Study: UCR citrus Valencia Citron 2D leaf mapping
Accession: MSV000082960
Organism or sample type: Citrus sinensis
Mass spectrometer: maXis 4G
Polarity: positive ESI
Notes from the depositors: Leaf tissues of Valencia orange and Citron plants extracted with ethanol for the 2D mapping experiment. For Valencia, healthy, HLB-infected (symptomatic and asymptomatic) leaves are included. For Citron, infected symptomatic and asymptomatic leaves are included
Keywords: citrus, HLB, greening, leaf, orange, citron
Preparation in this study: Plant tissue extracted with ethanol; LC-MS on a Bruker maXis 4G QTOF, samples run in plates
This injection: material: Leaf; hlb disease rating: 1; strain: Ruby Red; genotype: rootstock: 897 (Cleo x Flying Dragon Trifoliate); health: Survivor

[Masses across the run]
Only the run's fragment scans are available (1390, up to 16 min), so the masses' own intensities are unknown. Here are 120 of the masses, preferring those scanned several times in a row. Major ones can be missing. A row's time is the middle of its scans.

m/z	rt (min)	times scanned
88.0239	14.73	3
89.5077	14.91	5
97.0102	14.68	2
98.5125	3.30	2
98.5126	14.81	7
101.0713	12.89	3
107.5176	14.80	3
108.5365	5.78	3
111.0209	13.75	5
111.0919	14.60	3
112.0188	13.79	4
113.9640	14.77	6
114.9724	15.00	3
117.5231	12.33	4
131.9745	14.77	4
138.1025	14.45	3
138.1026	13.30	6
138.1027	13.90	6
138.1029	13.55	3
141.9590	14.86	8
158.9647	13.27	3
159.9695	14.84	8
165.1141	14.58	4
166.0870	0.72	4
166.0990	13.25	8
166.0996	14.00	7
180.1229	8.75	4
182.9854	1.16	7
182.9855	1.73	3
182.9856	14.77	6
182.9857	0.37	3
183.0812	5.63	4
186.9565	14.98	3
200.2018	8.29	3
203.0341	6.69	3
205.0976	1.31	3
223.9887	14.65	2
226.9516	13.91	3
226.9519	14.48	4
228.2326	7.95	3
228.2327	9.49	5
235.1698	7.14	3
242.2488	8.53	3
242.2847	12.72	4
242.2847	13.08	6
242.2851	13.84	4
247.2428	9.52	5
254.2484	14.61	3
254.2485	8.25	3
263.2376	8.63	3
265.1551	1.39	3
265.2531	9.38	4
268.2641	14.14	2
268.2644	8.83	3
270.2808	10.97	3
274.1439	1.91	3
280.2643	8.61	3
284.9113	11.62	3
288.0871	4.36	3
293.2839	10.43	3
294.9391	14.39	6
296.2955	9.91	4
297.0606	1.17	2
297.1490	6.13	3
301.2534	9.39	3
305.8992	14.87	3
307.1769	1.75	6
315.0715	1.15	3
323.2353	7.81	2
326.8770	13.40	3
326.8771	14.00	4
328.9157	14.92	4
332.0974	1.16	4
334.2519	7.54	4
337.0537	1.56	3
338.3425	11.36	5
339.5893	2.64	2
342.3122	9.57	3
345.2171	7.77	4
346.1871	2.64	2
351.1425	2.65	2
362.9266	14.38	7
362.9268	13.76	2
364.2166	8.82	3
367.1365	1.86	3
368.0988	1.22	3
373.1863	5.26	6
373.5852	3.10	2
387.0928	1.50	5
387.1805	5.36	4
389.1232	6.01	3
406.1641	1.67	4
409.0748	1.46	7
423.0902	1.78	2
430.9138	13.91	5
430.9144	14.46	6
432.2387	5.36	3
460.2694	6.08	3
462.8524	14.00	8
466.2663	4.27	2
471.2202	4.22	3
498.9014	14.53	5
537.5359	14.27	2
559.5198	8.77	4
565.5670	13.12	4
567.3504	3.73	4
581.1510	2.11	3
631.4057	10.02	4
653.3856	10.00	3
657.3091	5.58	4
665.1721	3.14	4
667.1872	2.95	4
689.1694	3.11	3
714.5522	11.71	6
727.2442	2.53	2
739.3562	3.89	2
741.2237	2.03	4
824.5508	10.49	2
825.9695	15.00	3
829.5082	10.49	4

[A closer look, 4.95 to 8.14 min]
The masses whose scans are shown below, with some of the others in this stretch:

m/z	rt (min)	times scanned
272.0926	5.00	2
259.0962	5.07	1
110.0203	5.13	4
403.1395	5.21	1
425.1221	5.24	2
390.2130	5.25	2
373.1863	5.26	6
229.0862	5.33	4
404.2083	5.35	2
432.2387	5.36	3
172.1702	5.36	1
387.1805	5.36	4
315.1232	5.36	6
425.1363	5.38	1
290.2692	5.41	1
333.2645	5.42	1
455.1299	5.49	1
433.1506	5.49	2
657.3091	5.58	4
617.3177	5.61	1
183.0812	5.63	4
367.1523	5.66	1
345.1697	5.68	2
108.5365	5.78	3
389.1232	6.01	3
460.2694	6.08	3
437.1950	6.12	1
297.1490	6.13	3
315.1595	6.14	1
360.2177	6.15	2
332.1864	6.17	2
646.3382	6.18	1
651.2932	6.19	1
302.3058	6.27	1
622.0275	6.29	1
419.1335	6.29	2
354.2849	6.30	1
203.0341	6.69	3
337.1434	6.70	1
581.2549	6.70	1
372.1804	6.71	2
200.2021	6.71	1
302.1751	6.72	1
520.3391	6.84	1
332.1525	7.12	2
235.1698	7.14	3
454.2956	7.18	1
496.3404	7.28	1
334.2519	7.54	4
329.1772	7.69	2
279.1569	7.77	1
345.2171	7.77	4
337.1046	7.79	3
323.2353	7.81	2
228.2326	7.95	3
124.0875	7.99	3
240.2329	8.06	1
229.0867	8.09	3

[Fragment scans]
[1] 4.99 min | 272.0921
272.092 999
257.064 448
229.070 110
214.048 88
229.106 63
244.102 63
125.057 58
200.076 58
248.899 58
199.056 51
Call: Composition C15H14NO4+; not identified further. This scan alone may not settle the call.

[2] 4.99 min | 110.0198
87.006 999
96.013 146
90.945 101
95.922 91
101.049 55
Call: Likely inorganic or metal-containing ion. This scan alone may not settle the call.

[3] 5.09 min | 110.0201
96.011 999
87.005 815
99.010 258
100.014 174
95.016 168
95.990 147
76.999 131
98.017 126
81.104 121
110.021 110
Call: Likely inorganic or metal-containing ion. This scan alone may not settle the call.

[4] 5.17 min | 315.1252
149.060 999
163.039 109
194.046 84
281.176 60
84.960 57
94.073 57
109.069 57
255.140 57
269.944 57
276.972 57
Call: Ion C18H19O5+, likely [M+H]+ of C18H18O5; structure open. This scan alone may not settle the call.
Ranked candidates for C18H18O5 [M+H]+:
  Diethylene glycol dibenzoate, O=C(OCCOCCOC(=O)c1ccccc1)c1ccccc1, p=0.23
  other, p=0.77
Assigned peaks:
  149.060 C9H9O2+
  163.039 C9H7O3+

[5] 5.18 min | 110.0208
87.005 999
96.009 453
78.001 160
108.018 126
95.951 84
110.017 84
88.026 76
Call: Likely inorganic or metal-containing ion. This scan alone may not settle the call.

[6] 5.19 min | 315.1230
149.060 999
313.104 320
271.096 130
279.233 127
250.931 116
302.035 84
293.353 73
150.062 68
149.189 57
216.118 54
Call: Ion C18H19O5+, likely [M+H]+ of C18H18O5; structure open. This scan alone may not settle the call.
Ranked candidates for C18H18O5 [M+H]+:
  Diethylene glycol dibenzoate, O=C(OCCOCCOC(=O)c1ccccc1)c1ccccc1, p=0.34
  other, p=0.66
Assigned peaks:
  149.060 C9H9O2+
  271.096 C16H15O4+

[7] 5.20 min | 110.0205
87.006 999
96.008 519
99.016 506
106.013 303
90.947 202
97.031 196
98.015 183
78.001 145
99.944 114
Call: Likely inorganic or metal-containing ion. This scan alone may not settle the call.

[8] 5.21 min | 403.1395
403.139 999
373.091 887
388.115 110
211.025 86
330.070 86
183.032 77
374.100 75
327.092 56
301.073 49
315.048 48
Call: Tentative: Nobiletin (C21H22O8, [M+H]+), COc1ccc(-c2cc(=O)c3c(OC)c(OC)c(OC)c(OC)c3o2)cc1OC, or a close isomer. (Phenylpropanoids and polyketides / Flavonoids).
Assigned peaks:
  211.025 C9H7O6+
  301.073 C16H13O6+
  315.048 C16H11O7+
  373.091 C19H17O8+
  403.139 C21H23O8+ (precursor)

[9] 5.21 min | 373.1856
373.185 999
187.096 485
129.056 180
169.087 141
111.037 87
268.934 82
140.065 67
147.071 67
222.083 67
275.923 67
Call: Composition C18H29O8+; not identified further. This scan alone may not settle the call.

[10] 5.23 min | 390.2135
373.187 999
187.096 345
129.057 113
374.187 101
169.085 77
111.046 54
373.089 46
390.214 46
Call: Ion C18H32NO8+, likely [M+NH4]+ of C18H28O8; structure open.
Ranked candidates for C18H28O8 [M+NH4]+:
  O=C1CCCCC(=O)OCCCOC(=O)CCCCC(=O)OCCCO1 (in silico), p=0.09
  CC1COC(=O)CCCCC(=O)OC(C)COC(=O)CCCCC(=O)O1 (in silico), p=0.05
  CC1COC(=O)CCCCC(=O)OCC(C)OC(=O)CCCCC(=O)O1 (in silico), p=0.03
  other, p=0.83
Assigned peaks:
  169.085 C9H13O3+
  187.096 C9H15O4+
  373.187 C18H29O8+
  390.214 C18H32NO8+ (precursor)

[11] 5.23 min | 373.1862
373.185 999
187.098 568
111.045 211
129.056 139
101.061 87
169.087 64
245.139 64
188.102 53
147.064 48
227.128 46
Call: Comes out with scan 10, and together they fit one molecule, C18H28O8, as [M+NH4]+ there and [M+H]+ here. The ion is then C18H29O8+.
Assigned peaks:
  101.061 C5H9O2+
  111.045 C6H7O2+
  147.064 C6H11O4+
  169.087 C9H13O3+
  187.098 C9H15O4+
  227.128 C12H19O4+
  245.139 C12H21O5+
  373.185 C18H29O8+ (precursor)

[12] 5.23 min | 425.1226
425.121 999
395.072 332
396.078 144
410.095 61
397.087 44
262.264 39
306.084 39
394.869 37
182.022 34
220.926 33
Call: Elutes with scan 8, and together they fit one molecule, C21H22O8, as [M+H]+ there and [M+Na]+ here. So this ion is probably C21H22NaO8+.
Assigned peaks:
  395.072 C19H16NaO8+
  397.087 C19H18NaO8+
  425.121 C21H22NaO8+ (precursor)

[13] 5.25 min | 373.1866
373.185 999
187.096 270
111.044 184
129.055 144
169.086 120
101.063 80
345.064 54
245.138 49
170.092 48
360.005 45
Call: Comes out with scan 10, and together they fit one molecule, C18H28O8, as [M+NH4]+ there and [M+H]+ here. The ion is then C18H29O8+.
Assigned peaks:
  111.044 C6H7O2+
  129.055 C6H9O3+
  169.086 C9H13O3+
  187.096 C9H15O4+
  245.138 C12H21O5+
  373.185 C18H29O8+ (precursor)

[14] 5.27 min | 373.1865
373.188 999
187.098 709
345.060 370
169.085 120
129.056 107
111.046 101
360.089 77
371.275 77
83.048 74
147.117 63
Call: Comes out with scan 10, and together they fit one molecule, C18H28O8, as [M+NH4]+ there and [M+H]+ here. That would make the ion C18H29O8+.
Assigned peaks:
  83.048 C5H7O+
  129.056 C6H9O3+
  147.117 C11H15+
  169.085 C9H13O3+
  187.098 C9H15O4+
  373.188 C18H29O8+ (precursor)

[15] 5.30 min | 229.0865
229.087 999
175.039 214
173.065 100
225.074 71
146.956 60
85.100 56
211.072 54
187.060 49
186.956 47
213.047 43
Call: Ion formula probably C14H13O3+.

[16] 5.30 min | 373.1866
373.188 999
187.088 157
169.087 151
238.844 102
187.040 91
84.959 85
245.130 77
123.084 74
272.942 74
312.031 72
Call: Comes out with scan 10, and the two masses fit one molecule, C18H28O8, as [M+NH4]+ there and [M+H]+ here. The ion is then C18H29O8+.

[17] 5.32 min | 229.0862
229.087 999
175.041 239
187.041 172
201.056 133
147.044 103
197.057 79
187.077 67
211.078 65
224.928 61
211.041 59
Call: Ion C14H13O3+, likely [M+H]+ of C14H12O3; structure open.

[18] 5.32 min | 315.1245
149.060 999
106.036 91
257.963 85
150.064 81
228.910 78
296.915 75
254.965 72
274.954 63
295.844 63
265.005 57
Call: [M+H]+ of C18H18O5; best candidate, uncertain: Diethylene glycol dibenzoate, O=C(OCCOCCOC(=O)c1ccccc1)c1ccccc1. This scan alone may not settle the call.
Ranked candidates for C18H18O5 [M+H]+:
  Diethylene glycol dibenzoate, O=C(OCCOCCOC(=O)c1ccccc1)c1ccccc1, p=0.63
  other, p=0.37
Assigned peaks:
  149.060 C9H9O2+

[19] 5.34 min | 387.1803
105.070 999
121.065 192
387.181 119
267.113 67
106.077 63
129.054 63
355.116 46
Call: [M+H]+ of C22H26O6; best candidate, uncertain: Cc1ccc(C2OC3COC(c4ccc(C)cc4)OC3C(C(O)CO)O2)cc1. This scan alone may not settle the call.
Ranked candidates for C22H26O6 [M+H]+:
  Cc1ccc(C2OC3COC(c4ccc(C)cc4)OC3C(C(O)CO)O2)cc1, p=0.56
  Cc1ccc(COC2OC3COC(c4ccc(C)cc4)OC3C(O)C2O)cc1, p=0.04
  other, p=0.40
Assigned peaks:
  105.070 C8H9+
  121.065 C8H9O+
  129.054 C6H9O3+
  387.181 C22H27O6+ (precursor)

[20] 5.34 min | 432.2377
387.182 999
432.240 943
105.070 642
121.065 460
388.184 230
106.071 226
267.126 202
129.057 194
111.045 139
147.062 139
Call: Neutral losses: C2H7N to 387.182. Low-mass fragments fit 111.045 C6H7O2+. No formula scored well. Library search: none.

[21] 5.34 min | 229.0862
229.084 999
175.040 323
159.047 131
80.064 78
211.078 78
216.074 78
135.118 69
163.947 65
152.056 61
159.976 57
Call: Composition C14H13O3+; not identified further.

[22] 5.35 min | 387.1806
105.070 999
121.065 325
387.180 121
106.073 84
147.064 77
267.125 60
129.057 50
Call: [M+H]+ of C22H26O6; best candidate, uncertain: Cc1ccc(C2OC3COC(c4ccc(C)cc4)OC3C(C(O)CO)O2)cc1.
Ranked candidates for C22H26O6 [M+H]+:
  Cc1ccc(C2OC3COC(c4ccc(C)cc4)OC3C(C(O)CO)O2)cc1, p=0.50
  Cc1ccc(C2OCC(C3OC(c4ccc(C)cc4)OC3C(O)CO)O2)cc1, p=0.05
  Cc1ccc(C2OCC(C(O)C(O)C3COC(c4ccc(C)cc4)O3)O2)cc1, p=0.04
  other, p=0.41
Assigned peaks:
  105.070 C8H9+
  121.065 C8H9O+
  147.064 C6H11O4+
  387.180 C22H27O6+ (precursor)

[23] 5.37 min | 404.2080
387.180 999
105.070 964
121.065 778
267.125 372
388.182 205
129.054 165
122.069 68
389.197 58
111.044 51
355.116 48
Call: Appears at about the same time as scan 19, and together they fit one molecule, C22H26O6, as [M+H]+ there and [M+NH4]+ here. So this ion is probably C22H30NO6+.
Assigned peaks:
  105.070 C8H9+
  111.044 C6H7O2+
  121.065 C8H9O+
  129.054 C6H9O3+
  387.180 C22H27O6+

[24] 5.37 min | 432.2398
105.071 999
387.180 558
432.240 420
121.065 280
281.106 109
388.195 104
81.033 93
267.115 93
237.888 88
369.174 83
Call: Neutral losses: C2H7N to 387.180. Low-mass fragments fit 105.071 C8H9+. Candidate ion formulas, none certain: C21H38NO6S+, score 0.11. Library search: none.

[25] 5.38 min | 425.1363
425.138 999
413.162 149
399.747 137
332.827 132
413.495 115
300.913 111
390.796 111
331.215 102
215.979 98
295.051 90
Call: Comes out with scan 19, and together they fit one molecule, C22H26O6, as [M+H]+ there and [M+K]+ here. So this ion is probably C22H26KO6+.

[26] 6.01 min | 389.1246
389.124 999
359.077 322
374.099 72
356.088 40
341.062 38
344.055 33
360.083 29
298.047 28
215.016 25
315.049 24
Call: Ion C20H21O8+, likely [M+H]+ of C20H20O8; structure open.
Ranked candidates for C20H20O8 [M+H]+:
  5-Demethylnobiletin, COc1ccc(-c2cc(=O)c3c(O)c(OC)c(OC)c(OC)c3o2)cc1OC, p=0.12
  COc1cccc(-c2cc(=O)c3c(O)c(OC)c(OC)c(OC)c3o2)c1OC (in silico), p=0.07
  UNII-8YB4C23QVN, COc1ccc(-c2cc(=O)c3c(OC)c(OC)c(O)c(OC)c3o2)cc1OC, p=0.05
  COc1ccc(OC)c(-c2cc(=O)c3c(O)c(OC)c(OC)c(OC)c3o2)c1 (in silico), p=0.03
  other, p=0.73
Assigned peaks:
  315.049 C16H11O7+
  341.062 C18H13O7+
  359.077 C18H15O8+
  389.124 C20H21O8+ (precursor)

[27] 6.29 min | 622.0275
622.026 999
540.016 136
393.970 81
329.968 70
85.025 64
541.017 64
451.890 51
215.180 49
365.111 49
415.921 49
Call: No formula scored well. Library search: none.

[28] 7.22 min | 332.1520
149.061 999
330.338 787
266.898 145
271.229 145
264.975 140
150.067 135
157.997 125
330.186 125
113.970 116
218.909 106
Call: Ion formula probably C18H22NO5+. This scan alone may not settle the call. Much of the strong signal is not assigned to this ion.

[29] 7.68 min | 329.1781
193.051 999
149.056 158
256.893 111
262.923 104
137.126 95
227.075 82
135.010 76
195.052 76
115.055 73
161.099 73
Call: Low-mass fragments fit 115.055 C9H7+. Candidate ion formulas, none certain: C17H29O4S+, score 0.08. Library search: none.

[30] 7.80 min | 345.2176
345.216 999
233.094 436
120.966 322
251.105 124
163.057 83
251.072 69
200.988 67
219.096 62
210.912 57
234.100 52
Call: Composition C16H35NaO4P+; not identified further. This scan alone may not settle the call.

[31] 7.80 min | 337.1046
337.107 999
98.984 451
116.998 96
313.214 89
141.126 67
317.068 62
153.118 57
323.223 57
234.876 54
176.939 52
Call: Ion formula probably C18H18NaO5+. This ion alone may not settle the call.

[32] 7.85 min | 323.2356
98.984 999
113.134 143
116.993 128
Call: Tentatively Bis(2-ethylhexyl) phosphate, CCCCC(CC)COP(=O)(O)OCC(CC)CCCC or a related isomer (C16H35O4P, [M+H]+). Class: Organic phosphoric acids and derivatives. This scan alone may not settle the call.
Ranked candidates for C16H35O4P [M+H]+:
  Bis(2-ethylhexyl) phosphate, CCCCC(CC)COP(=O)(O)OCC(CC)CCCC, p=0.27
  other, p=0.73
Assigned peaks:
  98.984 H4O4P+

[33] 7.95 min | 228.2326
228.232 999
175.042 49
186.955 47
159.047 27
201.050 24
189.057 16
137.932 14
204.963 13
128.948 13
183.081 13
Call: Ion formula probably C14H30NO+. This scan alone may not settle the call.

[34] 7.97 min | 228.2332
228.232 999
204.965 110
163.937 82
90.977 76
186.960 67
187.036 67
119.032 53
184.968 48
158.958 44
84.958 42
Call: Ion formula probably C14H30NO+. This scan alone may not settle the call.

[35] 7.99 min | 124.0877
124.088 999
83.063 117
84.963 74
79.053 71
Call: Ion formula probably C6H10N3+. This scan alone may not settle the call.

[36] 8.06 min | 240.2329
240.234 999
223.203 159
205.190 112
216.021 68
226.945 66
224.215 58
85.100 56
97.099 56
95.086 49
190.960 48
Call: Ion formula probably C15H30NO+.

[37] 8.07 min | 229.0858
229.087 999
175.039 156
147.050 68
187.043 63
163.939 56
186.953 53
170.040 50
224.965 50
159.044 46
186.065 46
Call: Ion formula probably C14H13O3+.

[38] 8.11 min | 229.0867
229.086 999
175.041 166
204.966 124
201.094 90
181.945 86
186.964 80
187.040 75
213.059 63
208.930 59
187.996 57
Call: Ion formula probably C14H13O3+.

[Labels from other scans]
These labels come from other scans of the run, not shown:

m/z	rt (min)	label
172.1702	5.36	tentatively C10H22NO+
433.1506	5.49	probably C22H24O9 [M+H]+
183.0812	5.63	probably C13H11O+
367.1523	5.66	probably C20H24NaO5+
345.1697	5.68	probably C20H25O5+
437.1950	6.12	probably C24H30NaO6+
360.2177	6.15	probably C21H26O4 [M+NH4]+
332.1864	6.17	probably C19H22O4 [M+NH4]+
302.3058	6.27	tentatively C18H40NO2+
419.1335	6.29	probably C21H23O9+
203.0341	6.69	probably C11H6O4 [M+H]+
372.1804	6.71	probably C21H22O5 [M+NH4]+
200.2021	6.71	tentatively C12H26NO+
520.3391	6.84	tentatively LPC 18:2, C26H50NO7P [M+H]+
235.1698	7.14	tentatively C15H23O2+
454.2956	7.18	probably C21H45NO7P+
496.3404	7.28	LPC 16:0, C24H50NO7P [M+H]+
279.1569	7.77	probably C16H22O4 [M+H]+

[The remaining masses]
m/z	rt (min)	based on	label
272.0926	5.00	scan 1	probably C15H14NO4+
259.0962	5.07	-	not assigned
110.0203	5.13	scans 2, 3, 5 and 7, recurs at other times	probably an inorganic or metal-containing ion (perhaps background, or a peak's tail)
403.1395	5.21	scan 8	tentatively Nobiletin or an isomer, C21H22O8 [M+H]+
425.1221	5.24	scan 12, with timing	probably [M+Na]+ of the molecule that gives 403.1395 (tentatively Nobiletin or an isomer)
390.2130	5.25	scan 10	probably C18H28O8 [M+NH4]+
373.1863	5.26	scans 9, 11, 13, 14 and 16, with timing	probably [M+H]+ of the molecule that gives 390.2130 (C18H28O8)
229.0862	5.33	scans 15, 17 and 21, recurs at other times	probably C14H12O3 [M+H]+ (perhaps background, or a peak's tail)
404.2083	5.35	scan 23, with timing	probably [M+NH4]+ of the molecule that gives 387.1805 (C22H26O6)
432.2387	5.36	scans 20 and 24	not assigned
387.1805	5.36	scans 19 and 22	tentatively Cc1ccc(C2OC3COC(c4ccc(C)cc4)OC3C(C(O)CO)O2)cc1, C22H26O6 [M+H]+
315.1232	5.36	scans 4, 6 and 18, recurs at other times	tentatively Diethylene glycol dibenzoate, C18H18O5 [M+H]+, usually a lab contaminant (perhaps background, or a peak's tail)
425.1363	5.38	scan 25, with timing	probably [M+K]+ of the molecule that gives 387.1805 (C22H26O6)
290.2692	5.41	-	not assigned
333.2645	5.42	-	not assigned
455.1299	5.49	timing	probably [M+Na]+ of the molecule that gives 433.1506 (C22H24O9)
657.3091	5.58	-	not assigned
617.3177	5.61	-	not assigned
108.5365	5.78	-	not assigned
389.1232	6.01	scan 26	probably C20H20O8 [M+H]+
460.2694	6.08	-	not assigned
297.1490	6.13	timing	probably [M+H-H2O]+ of the molecule that gives 332.1864 (C19H22O4)
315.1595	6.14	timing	probably [M+H]+ of the molecule that gives 332.1864 (C19H22O4)
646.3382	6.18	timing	probably [2M+NH4]+ of the molecule that gives 332.1864 (C19H22O4)
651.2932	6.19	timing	probably [2M+Na]+ of the molecule that gives 332.1864 (C19H22O4)
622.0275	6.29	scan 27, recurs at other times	not assigned (perhaps background, or a peak's tail)
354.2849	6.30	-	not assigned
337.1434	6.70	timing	probably [M+H-H2O]+ of the molecule that gives 372.1804 (C21H22O5)
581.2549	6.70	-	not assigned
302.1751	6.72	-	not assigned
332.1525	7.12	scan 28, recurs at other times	tentatively C18H22NO5+ (the spectrum may be mixed) (perhaps background, or a peak's tail)
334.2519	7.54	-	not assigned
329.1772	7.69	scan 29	not assigned
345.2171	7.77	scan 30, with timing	probably [M+Na]+ of the molecule that gives 323.2353 (tentatively Bis(2-ethylhexyl) phosphate or an isomer), usually a lab contaminant
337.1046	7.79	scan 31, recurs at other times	tentatively C18H18NaO5+ (perhaps background, or a peak's tail)
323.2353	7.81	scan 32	tentatively Bis(2-ethylhexyl) phosphate or an isomer, C16H35O4P [M+H]+, usually a lab contaminant
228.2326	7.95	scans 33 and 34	tentatively C14H30NO+
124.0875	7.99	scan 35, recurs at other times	tentatively C6H10N3+ (perhaps background, or a peak's tail)
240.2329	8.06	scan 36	tentatively C15H30NO+
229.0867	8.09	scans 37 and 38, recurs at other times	tentatively C14H13O3+ (perhaps background, or a peak's tail)

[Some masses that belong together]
- At 5.21 min, 2 masses probably come from one molecule, tentatively Nobiletin or an isomer (C21H22O8): 403.1395 [M+H]+ and 425.1221 [M+Na]+.
- At 5.25 min, 2 masses probably come from one molecule, C18H28O8: 390.2130 [M+NH4]+ and 373.1863 [M+H]+.
- At 5.36 min, 3 masses probably come from one molecule, tentatively Cc1ccc(C2OC3COC(c4ccc(C)cc4)OC3C(C(O)CO)O2)cc1 (C22H26O6): 387.1805 [M+H]+, 404.2083 [M+NH4]+ and 425.1363 [M+K]+.
- At 5.49 min, 2 masses probably come from one molecule, C22H24O9: 433.1506 [M+H]+ and 455.1299 [M+Na]+.
- At 6.17 min, 5 masses probably come from one molecule, C19H22O4: 332.1864 [M+NH4]+, 315.1595 [M+H]+, 297.1490 [M+H-H2O]+, 651.2932 [2M+Na]+ and 646.3382 [2M+NH4]+.
- At 6.71 min, 2 masses probably come from one molecule, C21H22O5: 372.1804 [M+NH4]+ and 337.1434 [M+H-H2O]+.
- At 7.81 min, 2 masses probably come from one molecule, tentatively Bis(2-ethylhexyl) phosphate or an isomer (C16H35O4P), usually a lab contaminant: 323.2353 [M+H]+ and 345.2171 [M+Na]+.